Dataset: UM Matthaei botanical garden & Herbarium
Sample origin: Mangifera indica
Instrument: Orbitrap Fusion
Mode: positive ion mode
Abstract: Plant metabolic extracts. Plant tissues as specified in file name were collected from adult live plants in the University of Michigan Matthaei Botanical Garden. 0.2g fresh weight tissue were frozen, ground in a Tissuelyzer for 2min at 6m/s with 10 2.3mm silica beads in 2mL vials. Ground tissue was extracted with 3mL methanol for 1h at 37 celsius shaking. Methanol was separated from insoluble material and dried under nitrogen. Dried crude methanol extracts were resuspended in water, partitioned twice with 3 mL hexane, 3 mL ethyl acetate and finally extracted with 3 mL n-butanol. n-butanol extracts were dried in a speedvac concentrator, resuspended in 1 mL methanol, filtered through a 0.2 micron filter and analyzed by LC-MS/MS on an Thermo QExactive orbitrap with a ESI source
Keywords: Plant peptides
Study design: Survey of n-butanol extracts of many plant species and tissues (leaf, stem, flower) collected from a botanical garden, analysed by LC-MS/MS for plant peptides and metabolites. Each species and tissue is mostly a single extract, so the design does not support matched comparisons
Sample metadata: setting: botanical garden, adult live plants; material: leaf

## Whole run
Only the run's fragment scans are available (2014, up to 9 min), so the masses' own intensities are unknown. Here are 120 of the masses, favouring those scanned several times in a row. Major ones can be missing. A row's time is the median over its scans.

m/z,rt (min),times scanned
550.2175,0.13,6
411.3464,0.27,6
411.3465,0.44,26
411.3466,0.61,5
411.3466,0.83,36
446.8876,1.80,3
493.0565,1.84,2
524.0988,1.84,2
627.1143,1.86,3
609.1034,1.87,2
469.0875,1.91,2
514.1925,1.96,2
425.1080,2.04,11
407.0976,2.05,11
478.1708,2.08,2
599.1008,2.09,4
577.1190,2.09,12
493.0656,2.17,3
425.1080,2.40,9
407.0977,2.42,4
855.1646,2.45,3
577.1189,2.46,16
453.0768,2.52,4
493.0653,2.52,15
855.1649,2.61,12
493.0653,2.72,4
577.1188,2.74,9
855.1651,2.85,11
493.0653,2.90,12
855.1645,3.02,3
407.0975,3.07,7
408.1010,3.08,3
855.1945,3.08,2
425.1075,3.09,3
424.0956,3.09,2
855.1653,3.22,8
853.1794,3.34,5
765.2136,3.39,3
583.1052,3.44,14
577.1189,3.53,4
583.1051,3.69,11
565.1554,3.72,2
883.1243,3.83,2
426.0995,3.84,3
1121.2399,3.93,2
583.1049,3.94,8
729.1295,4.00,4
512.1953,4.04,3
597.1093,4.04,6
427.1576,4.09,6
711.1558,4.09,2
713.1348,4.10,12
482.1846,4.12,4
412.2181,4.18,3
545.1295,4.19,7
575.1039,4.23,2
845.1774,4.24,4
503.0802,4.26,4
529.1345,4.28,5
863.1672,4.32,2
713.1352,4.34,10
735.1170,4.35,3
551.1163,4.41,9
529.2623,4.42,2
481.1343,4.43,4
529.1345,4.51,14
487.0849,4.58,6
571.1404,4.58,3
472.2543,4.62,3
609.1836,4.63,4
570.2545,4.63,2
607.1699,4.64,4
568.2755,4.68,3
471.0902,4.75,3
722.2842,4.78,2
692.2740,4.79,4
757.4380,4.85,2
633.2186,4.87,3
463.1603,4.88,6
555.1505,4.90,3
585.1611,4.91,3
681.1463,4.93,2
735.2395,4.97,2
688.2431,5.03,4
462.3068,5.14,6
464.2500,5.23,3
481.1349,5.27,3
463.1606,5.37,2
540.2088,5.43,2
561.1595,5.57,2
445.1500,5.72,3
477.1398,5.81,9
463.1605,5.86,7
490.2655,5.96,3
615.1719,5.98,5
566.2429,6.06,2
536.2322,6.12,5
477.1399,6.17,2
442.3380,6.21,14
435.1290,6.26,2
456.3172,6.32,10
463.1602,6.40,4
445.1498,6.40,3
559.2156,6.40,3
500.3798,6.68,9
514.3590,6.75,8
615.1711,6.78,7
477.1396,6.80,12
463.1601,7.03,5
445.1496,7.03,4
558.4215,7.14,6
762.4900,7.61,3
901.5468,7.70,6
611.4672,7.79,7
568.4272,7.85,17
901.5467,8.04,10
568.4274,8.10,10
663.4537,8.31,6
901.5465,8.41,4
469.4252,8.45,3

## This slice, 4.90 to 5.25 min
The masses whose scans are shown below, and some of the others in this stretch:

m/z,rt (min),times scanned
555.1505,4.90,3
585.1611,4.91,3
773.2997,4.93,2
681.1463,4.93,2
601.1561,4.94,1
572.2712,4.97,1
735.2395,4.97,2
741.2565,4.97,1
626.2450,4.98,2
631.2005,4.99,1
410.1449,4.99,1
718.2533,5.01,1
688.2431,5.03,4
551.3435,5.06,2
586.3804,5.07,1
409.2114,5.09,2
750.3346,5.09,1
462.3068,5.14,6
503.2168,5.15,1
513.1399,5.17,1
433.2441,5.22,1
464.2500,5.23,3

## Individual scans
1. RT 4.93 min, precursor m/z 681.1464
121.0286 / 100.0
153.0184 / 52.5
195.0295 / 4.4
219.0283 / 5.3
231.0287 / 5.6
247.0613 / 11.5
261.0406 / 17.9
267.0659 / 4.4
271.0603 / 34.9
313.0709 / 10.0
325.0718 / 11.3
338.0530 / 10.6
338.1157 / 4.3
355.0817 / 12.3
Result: Ion C33H29O16+, likely [M+H]+ of C33H28O16; structure open. Confidence 0.96.
Structure candidates for C33H28O16 [M+H]+, most likely first:
O=C(OCC1OC(c2c(O)cc(O)c(C(=O)c3ccc(O)cc3)c2O)C(OC(=O)c2ccc(O)cc2)C(O)C1O)c1cc(O)c(O)c(O)c1 (in silico), p=0.05
O=C(OCC1OC(c2c(O)cc(O)c(C(=O)c3ccc(O)cc3)c2O)C(OC(=O)c2cc(O)c(O)c(O)c2)C(O)C1O)c1ccc(O)cc1 (in silico), p=0.04
O=C(OC1C(CO)OC(c2c(O)cc(O)c(C(=O)c3ccc(O)cc3)c2O)C(OC(=O)c2ccc(O)cc2)C1O)c1cc(O)c(O)c(O)c1, p=0.03
O=C(OC1C(c2c(O)cc(O)c(C(=O)c3ccc(O)cc3)c2O)OC(CO)C(O)C1OC(=O)c1ccc(O)cc1)c1cc(O)c(O)c(O)c1 (in silico), p=0.03
none of these, p=0.85
Peaks:
121.0286: C7H5O2+
153.0184: C7H5O4+
195.0295: C9H7O5+
219.0283: C11H7O5+
231.0287: C12H7O5+
267.0659: C16H11O4+
271.0603: C15H11O5+
313.0709: C17H13O6+
325.0718: C18H13O6+
355.0817: C19H15O7+

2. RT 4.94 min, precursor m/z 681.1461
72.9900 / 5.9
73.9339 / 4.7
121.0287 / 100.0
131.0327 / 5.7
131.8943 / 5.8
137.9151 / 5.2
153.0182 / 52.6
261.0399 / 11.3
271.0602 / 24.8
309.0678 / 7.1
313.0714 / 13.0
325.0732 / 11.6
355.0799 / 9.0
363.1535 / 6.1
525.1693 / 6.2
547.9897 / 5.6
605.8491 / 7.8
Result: Ion C33H29O16+, likely [M+H]+ of C33H28O16; structure open. Confidence 0.95.
Structure candidates for C33H28O16 [M+H]+, most likely first:
O=C(OCC1OC(c2c(O)cc(O)c(C(=O)c3ccc(O)cc3)c2O)C(OC(=O)c2ccc(O)cc2)C(O)C1O)c1cc(O)c(O)c(O)c1 (in silico), p=0.05
O=C(OCC1OC(c2c(O)cc(O)c(C(=O)c3ccc(O)cc3)c2O)C(OC(=O)c2cc(O)c(O)c(O)c2)C(O)C1O)c1ccc(O)cc1 (in silico), p=0.04
O=C(OC1C(CO)OC(c2c(O)cc(O)c(C(=O)c3ccc(O)cc3)c2O)C(OC(=O)c2ccc(O)cc2)C1O)c1cc(O)c(O)c(O)c1, p=0.03
O=C(OC1C(c2c(O)cc(O)c(C(=O)c3ccc(O)cc3)c2O)OC(CO)C(O)C1OC(=O)c1ccc(O)cc1)c1cc(O)c(O)c(O)c1 (in silico), p=0.03
none of these, p=0.85
Peaks:
121.0287: C7H5O2+
153.0182: C7H5O4+
261.0399: C13H9O6+
271.0602: C15H11O5+
313.0714: C17H13O6+
355.0799: C19H15O7+

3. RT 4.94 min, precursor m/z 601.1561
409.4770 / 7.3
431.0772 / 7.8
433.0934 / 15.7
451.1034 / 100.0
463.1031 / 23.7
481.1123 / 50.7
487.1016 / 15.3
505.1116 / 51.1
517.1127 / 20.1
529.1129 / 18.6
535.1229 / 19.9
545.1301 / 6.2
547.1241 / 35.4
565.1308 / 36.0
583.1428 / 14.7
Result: Ion formula probably C29H29O14+. Confidence 0.74.
Peaks:
433.0934: C24H17O8+
451.1034: C24H19O9+
463.1031: C25H19O9+
481.1123: C25H21O10+
487.1016: C27H19O9+
505.1116: C27H21O10+
517.1127: C28H21O10+
529.1129: C29H21O10+
535.1229: C28H23O11+
545.1301: C26H25O13+ (loss of C3H4O)
547.1241: C29H23O11+ (loss of 3 H2O)
583.1428: C29H27O13+ (loss of H2O)

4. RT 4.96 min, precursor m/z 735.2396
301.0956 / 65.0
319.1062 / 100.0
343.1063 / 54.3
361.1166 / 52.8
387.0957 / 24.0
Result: Candidate ion formulas, none certain: C29H43N4O16S+, score 0.25. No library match.

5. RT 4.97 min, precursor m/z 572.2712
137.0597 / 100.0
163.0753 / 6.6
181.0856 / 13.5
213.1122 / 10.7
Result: Ion C27H42NO12+, likely [M+NH4]+ of C27H38O12; structure open. Confidence 0.99. Likely class: Lignan glycosides.
Structure candidates for C27H38O12 [M+NH4]+, most likely first:
COc1cc(CC(CO)Oc2c(OC)cc(CCCO)cc2OC)ccc1OC1OC(CO)C(O)C(O)C1O (in silico), p=0.15
COc1cc(CC(COC2OC(CO)C(O)C(O)C2O)Oc2c(OC)cc(CCCO)cc2OC)ccc1O (in silico), p=0.03
none of these, p=0.82
Peaks:
137.0597: C8H9O2+
163.0753: C10H11O2+
181.0856: C10H13O3+
213.1122: C11H17O4+

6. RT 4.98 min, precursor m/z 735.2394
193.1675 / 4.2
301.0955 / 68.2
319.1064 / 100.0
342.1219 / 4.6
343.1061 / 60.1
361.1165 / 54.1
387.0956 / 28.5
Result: Candidate ion formulas, none certain: C29H43N4O16S+, score 0.25. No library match.

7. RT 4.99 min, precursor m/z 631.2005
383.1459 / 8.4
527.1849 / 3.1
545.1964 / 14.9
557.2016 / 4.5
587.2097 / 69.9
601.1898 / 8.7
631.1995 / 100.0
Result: Ion C29H36NaO14+, likely [M+Na]+ of C29H36O14; structure open. Confidence 0.98.
Peaks:
383.1459: C20H24NaO6+
587.2097: C28H36NaO12+ (loss of CO2)
601.1898: C28H34NaO13+ (loss of CH2O)
631.1995: precursor

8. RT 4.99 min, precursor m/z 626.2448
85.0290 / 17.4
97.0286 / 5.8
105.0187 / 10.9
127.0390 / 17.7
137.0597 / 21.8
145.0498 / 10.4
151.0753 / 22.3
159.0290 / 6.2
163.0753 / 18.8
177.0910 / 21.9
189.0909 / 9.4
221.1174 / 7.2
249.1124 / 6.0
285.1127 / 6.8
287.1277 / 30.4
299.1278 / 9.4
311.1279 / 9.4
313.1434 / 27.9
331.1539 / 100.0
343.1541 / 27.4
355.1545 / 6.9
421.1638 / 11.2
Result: Elutes with scan 7, and the two masses fit one molecule, C29H36O14, as [M+Na]+ there and [M+NH4]+ here. So this ion is probably C29H40NO14+.
Structure candidates for C29H36O14 [M+NH4]+, most likely first:
COc1cc(C2Oc3c(OC)cc(CCCO)cc3C2COC2OC(COC(=O)CC(=O)O)C(O)C(O)C2O)ccc1O (in silico), p=0.21
none of these, p=0.79
Peaks:
85.0290: C4H5O2+
97.0286: C5H5O2+
105.0187: C3H5O4+
127.0390: C6H7O3+
137.0597: C8H9O2+
145.0498: C6H9O4+
151.0753: C9H11O2+
159.0290: C6H7O5+
163.0753: C10H11O2+
177.0910: C11H13O2+
189.0909: C12H13O2+
221.1174: C13H17O3+
249.1124: C14H17O4+
285.1127: C17H17O4+
287.1277: C17H19O4+
299.1278: C18H19O4+
311.1279: C19H19O4+
313.1434: C19H21O4+
331.1539: C19H23O5+
343.1541: C20H23O5+
355.1545: C21H23O5+

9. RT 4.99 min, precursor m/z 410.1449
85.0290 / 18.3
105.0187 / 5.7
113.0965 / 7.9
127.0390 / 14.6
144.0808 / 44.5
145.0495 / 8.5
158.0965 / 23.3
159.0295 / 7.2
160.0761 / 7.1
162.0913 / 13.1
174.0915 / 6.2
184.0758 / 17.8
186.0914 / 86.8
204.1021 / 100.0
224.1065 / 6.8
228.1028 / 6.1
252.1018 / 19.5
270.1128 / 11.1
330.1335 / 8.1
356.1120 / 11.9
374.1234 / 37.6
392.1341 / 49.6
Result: Ion formula C19H24NO9+; adduct and structure open. Confidence 1.00.
Peaks:
85.0290: C4H5O2+
105.0187: C3H5O4+
113.0965: C7H13O+
127.0390: C6H7O3+
144.0808: C10H10N+
145.0495: C6H9O4+
158.0965: C11H12N+
159.0295: C6H7O5+
160.0761: C10H10NO+
162.0913: C10H12NO+
174.0915: C11H12NO+
184.0758: C12H10NO+
186.0914: C12H12NO+
204.1021: C12H14NO2+
224.1065: C15H14NO+
228.1028: C14H14NO2+
252.1018: C16H14NO2+
270.1128: C16H16NO3+
330.1335: C18H20NO5+ (loss of CH4O4)
356.1120: C19H18NO6+ (loss of 3 H2O)
374.1234: C19H20NO7+ (loss of 2 H2O)
392.1341: C19H22NO8+ (loss of H2O)

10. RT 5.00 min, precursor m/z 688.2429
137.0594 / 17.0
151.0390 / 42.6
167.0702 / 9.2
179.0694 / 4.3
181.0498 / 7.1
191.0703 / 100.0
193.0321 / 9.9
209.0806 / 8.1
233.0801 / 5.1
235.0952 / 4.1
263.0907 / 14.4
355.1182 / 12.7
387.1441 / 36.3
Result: Ion formula probably C34H42NO12S+. Confidence 0.53.
Peaks:
137.0594: C8H9O2+
151.0390: C8H7O3+
167.0702: C9H11O3+
179.0694: C10H11O3+
181.0498: C9H9O4+
191.0703: C11H11O3+
193.0321: C10H9O2S+
209.0806: C11H13O4+
233.0801: C13H13O4+
263.0907: C14H15O5+
355.1182: C20H19O6+
387.1441: C21H23O7+

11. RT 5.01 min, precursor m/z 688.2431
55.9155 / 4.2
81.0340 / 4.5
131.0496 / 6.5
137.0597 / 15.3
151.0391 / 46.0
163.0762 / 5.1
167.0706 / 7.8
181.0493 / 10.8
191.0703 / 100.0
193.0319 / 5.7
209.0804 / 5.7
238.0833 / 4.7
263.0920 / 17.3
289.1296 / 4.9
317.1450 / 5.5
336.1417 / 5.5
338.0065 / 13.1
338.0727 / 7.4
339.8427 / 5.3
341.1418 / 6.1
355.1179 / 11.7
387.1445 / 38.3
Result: Ion formula probably C34H42NO12S+. Confidence 0.53.
Peaks:
81.0340: C5H5O+
131.0496: C9H7O+
137.0597: C8H9O2+
151.0391: C8H7O3+
163.0762: C10H11O2+
167.0706: C9H11O3+
181.0493: C9H9O4+
191.0703: C11H11O3+
193.0319: C10H9O2S+
209.0804: C11H13O4+
263.0920: C14H15O5+
317.1450: C11H25O10+
336.1417: C21H22NOS+
341.1418: C17H25O5S+
355.1179: C20H19O6+
387.1445: C21H23O7+

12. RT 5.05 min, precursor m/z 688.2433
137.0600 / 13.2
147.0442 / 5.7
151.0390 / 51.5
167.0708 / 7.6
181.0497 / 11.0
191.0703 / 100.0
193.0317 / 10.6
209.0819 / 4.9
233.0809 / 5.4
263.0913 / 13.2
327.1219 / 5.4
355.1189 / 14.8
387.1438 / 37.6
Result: Ion formula probably C34H42NO12S+. Confidence 0.53.
Peaks:
137.0600: C8H9O2+
147.0442: C9H7O2+
151.0390: C8H7O3+
167.0708: C9H11O3+
181.0497: C9H9O4+
191.0703: C11H11O3+
193.0317: C10H9O2S+
233.0809: C13H13O4+
263.0913: C14H15O5+
327.1219: C19H19O5+
355.1189: C20H19O6+
387.1438: C21H23O7+

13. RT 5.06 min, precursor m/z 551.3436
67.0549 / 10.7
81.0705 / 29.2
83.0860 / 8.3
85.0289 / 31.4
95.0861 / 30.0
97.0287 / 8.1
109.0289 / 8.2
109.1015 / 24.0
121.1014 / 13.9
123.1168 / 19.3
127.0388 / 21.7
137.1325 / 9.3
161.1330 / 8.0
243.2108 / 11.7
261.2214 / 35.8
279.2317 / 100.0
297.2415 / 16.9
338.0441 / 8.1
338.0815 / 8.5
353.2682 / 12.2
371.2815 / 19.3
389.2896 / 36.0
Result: Neutral losses: C6H10O5 to 389.2896, C6H12O6 to 371.2815. Candidate ion formulas, none certain: C27H51O11+, score 0.72; C28H47N4O7+, score 0.09. The first would be C27H50O11 as [M+H]+. Under C27H51O11+: fragments: 389.2896 C21H41O6+, 353.2682 C21H37O4+, 297.2415 C18H33O3+, 279.2317 C18H31O2+, 261.2214 C18H29O+, 243.2108 C18H27+, 161.1330 C12H17+, 137.1325 C10H17+, 127.0388 C6H7O3+, 123.1168 C9H15+, 121.1014 C9H13+, 109.1015 C8H13+, 109.0289 C6H5O2+, 97.0287 C5H5O2+, 95.0861 C7H11+, 85.0289 C4H5O2+, 83.0860 C6H11+, 81.0705 C6H9+, 67.0549 C5H7+. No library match.

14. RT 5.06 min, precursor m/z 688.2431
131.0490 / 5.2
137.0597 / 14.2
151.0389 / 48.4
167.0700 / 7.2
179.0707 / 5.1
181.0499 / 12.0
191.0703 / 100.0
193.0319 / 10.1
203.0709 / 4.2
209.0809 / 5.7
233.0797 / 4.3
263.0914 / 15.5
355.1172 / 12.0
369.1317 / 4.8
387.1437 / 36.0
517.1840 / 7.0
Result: Ion formula probably C34H42NO12S+. Confidence 0.53.
Peaks:
131.0490: C9H7O+
137.0597: C8H9O2+
151.0389: C8H7O3+
167.0700: C9H11O3+
179.0707: C10H11O3+
181.0499: C9H9O4+
191.0703: C11H11O3+
193.0319: C10H9O2S+
203.0709: C12H11O3+
209.0809: C11H13O4+
263.0914: C14H15O5+
355.1172: C20H19O6+
387.1437: C21H23O7+
517.1840: C30H29O8+

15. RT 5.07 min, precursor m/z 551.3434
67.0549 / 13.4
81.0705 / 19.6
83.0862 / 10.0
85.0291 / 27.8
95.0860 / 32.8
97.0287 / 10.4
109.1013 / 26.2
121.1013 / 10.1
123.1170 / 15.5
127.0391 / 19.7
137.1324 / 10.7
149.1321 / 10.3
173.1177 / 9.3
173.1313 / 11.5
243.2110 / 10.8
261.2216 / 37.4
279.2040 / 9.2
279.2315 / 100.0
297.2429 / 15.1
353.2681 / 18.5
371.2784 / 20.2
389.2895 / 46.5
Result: Neutral losses: C6H10O5 to 389.2895, C6H12O6 to 371.2784. Candidate ion formulas, none certain: C27H51O11+, score 0.67. The first would be C27H50O11 as [M+H]+. Under C27H51O11+: assigned ions: 389.2895 C21H41O6+, 371.2784 C21H39O5+, 353.2681 C21H37O4+, 297.2429 C18H33O3+, 279.2315 C18H31O2+, 261.2216 C18H29O+, 243.2110 C18H27+, 173.1177 C9H17O3+, 149.1321 C11H17+, 137.1324 C10H17+, 127.0391 C6H7O3+, 123.1170 C9H15+, 121.1013 C9H13+, 109.1013 C8H13+, 97.0287 C5H5O2+, 95.0860 C7H11+, 85.0291 C4H5O2+, 83.0862 C6H11+, 81.0705 C6H9+, 67.0549 C5H7+. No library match.

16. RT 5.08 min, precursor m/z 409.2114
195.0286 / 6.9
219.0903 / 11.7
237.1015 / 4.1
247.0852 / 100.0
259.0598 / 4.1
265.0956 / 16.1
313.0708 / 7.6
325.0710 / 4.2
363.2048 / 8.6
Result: Reads as metal adduct ion. Confidence 0.68.

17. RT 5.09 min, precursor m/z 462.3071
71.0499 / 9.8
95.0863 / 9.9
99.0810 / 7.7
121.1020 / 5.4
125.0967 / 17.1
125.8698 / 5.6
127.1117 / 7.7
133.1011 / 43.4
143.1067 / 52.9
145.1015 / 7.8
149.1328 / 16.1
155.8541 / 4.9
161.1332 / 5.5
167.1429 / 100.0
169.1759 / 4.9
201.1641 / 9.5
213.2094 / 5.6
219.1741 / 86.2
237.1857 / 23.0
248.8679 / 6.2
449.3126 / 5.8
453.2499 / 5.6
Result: Ion C23H44NO8+, likely [M+NH4]+ of C23H40O8; structure open. Confidence 0.79.
Peaks:
71.0499: C4H7O+
95.0863: C7H11+
99.0810: C6H11O+
121.1020: C9H13+
125.0967: C8H13O+
127.1117: C8H15O+
133.1011: C10H13+
143.1067: C8H15O2+
145.1015: C11H13+
149.1328: C11H17+
161.1332: C12H17+
167.1429: C11H19O+
201.1641: C15H21+
219.1741: C15H23O+
237.1857: C15H25O2+

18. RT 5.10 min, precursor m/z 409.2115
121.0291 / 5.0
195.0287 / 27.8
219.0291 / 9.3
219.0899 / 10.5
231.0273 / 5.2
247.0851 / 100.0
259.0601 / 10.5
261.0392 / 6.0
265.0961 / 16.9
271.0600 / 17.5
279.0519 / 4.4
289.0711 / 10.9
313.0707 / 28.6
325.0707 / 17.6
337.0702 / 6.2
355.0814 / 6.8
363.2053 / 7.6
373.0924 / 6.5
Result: Reads as metal adduct ion. Confidence 0.68.

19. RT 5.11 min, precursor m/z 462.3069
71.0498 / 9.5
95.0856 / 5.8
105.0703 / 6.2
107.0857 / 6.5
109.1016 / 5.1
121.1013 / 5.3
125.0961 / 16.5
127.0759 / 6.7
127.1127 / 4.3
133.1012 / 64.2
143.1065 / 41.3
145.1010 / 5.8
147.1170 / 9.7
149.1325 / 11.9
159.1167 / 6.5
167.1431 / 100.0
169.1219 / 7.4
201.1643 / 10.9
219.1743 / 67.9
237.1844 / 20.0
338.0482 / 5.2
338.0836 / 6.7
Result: Ion C23H44NO8+, likely [M+NH4]+ of C23H40O8; structure open. Confidence 0.81.
Peaks:
71.0498: C4H7O+
95.0856: C7H11+
105.0703: C8H9+
107.0857: C8H11+
109.1016: C8H13+
121.1013: C9H13+
125.0961: C8H13O+
127.0759: C7H11O2+
127.1127: C8H15O+
133.1012: C10H13+
143.1065: C8H15O2+
145.1010: C11H13+
147.1170: C11H15+
149.1325: C11H17+
159.1167: C12H15+
167.1431: C11H19O+
169.1219: C10H17O2+
201.1643: C15H21+
219.1743: C15H23O+
237.1844: C15H25O2+

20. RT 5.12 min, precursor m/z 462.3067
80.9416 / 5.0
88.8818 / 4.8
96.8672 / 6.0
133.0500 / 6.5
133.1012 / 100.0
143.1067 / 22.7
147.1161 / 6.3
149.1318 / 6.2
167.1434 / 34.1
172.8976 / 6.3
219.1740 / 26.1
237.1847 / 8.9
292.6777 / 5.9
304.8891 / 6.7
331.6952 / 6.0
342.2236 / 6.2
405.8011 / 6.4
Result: Ion formula probably C23H44NO8+. Confidence 0.51.
Peaks:
133.0500: C5H9O4+
133.1012: C10H13+
143.1067: C8H15O2+
147.1161: C11H15+
149.1318: C11H17+
167.1434: C11H19O+
219.1740: C15H23O+
237.1847: C15H25O2+

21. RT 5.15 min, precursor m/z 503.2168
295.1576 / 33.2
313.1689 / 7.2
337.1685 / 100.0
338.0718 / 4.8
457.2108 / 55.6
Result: Neutral losses: CH2O2 to 457.2108. Candidate ion formulas, none certain: C21H35N4O8S+, score 0.17. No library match.

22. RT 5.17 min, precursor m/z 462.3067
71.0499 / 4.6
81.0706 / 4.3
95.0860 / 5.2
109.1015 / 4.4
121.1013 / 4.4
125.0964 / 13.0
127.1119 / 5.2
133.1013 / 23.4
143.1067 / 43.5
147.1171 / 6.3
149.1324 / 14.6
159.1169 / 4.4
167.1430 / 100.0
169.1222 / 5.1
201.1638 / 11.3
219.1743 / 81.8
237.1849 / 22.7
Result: Ion C23H44NO8+, likely [M+NH4]+ of C23H40O8; structure open. Confidence 0.81.
Peaks:
71.0499: C4H7O+
81.0706: C6H9+
95.0860: C7H11+
109.1015: C8H13+
121.1013: C9H13+
125.0964: C8H13O+
127.1119: C8H15O+
133.1013: C10H13+
143.1067: C8H15O2+
147.1171: C11H15+
149.1324: C11H17+
159.1169: C12H15+
167.1430: C11H19O+
169.1222: C10H17O2+
201.1638: C15H21+
219.1743: C15H23O+
237.1849: C15H25O2+

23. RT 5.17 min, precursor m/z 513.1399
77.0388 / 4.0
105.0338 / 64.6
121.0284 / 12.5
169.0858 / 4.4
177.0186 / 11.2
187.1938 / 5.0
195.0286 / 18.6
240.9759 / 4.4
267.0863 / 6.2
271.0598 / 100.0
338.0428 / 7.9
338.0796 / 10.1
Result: Ion formula C26H25O11+; adduct and structure open. Confidence 1.00.
Peaks:
77.0388: C6H5+
105.0338: C7H5O+
121.0284: C7H5O2+
169.0858: C9H13O3+
177.0186: C9H5O4+
195.0286: C9H7O5+
267.0863: C13H15O6+
271.0598: C15H11O5+
338.0796: C19H14O6+•

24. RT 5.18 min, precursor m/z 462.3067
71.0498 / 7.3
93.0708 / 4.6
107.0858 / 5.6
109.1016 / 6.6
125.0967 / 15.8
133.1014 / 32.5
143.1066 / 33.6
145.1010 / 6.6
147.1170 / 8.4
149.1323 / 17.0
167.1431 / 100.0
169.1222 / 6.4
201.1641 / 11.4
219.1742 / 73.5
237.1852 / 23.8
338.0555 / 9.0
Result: Ion C23H44NO8+, likely [M+NH4]+ of C23H40O8; structure open. Confidence 0.81.
Peaks:
71.0498: C4H7O+
93.0708: C7H9+
107.0858: C8H11+
109.1016: C8H13+
125.0967: C8H13O+
133.1014: C10H13+
143.1066: C8H15O2+
145.1010: C11H13+
147.1170: C11H15+
149.1323: C11H17+
167.1431: C11H19O+
169.1222: C10H17O2+
201.1641: C15H21+
219.1742: C15H23O+
237.1852: C15H25O2+

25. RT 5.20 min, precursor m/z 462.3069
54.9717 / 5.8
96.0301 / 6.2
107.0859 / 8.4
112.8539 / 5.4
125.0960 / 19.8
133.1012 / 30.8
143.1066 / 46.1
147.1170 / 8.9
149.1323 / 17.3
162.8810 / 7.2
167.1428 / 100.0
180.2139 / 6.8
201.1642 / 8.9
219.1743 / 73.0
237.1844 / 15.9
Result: Ion C23H44NO8+, likely [M+NH4]+ of C23H40O8; structure open. Confidence 0.79.
Peaks:
107.0859: C8H11+
125.0960: C8H13O+
133.1012: C10H13+
143.1066: C8H15O2+
147.1170: C11H15+
149.1323: C11H17+
167.1428: C11H19O+
201.1642: C15H21+
219.1743: C15H23O+
237.1844: C15H25O2+

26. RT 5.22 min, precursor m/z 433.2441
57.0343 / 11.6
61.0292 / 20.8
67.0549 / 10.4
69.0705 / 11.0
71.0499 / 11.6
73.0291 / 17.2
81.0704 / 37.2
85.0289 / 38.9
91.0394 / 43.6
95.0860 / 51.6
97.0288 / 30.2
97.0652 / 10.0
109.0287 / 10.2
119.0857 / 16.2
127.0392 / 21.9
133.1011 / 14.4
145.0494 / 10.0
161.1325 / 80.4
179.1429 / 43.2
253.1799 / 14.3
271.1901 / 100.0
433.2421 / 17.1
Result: Ion formula probably C21H37O9+. Confidence 0.63.
Peaks:
57.0343: C3H5O+
61.0292: C2H5O2+
67.0549: C5H7+
69.0705: C5H9+
71.0499: C4H7O+
73.0291: C3H5O2+
81.0704: C6H9+
85.0289: C4H5O2+
91.0394: C3H7O3+
95.0860: C7H11+
97.0288: C5H5O2+
97.0652: C6H9O+
109.0287: C6H5O2+
119.0857: C9H11+
127.0392: C6H7O3+
133.1011: C10H13+
145.0494: C6H9O4+
161.1325: C12H17+
179.1429: C12H19O+
253.1799: C15H25O3+
271.1901: C15H27O4+
433.2421: precursor

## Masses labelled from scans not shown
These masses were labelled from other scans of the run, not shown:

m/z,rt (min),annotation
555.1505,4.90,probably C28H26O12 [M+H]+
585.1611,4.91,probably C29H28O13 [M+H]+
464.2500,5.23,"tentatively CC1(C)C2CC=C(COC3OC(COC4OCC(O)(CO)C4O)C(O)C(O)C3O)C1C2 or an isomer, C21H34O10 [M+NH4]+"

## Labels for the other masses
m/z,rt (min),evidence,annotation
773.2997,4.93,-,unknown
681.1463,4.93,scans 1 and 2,probably C33H28O16 [M+H]+
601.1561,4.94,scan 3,tentatively C29H29O14+
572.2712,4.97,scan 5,probably C27H38O12 [M+NH4]+
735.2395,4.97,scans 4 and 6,unknown
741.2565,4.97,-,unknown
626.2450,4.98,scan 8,probably C29H36O14 [M+NH4]+
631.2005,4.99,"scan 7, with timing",probably [M+Na]+ of the molecule that gives 626.2450 (C29H36O14)
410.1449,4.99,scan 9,C19H24NO9+
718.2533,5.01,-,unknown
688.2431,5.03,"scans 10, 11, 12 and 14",tentatively C34H42NO12S+
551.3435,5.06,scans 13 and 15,unknown
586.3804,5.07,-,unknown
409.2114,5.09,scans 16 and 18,probably a metal adduct ion
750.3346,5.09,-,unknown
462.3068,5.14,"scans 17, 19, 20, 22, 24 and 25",probably C23H40O8 [M+NH4]+
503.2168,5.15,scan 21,unknown
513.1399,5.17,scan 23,C26H25O11+
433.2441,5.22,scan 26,tentatively C21H37O9+

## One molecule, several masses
- At 4.98 min, 2 masses probably come from one molecule, C29H36O14: 626.2450 [M+NH4]+ and 631.2005 [M+Na]+.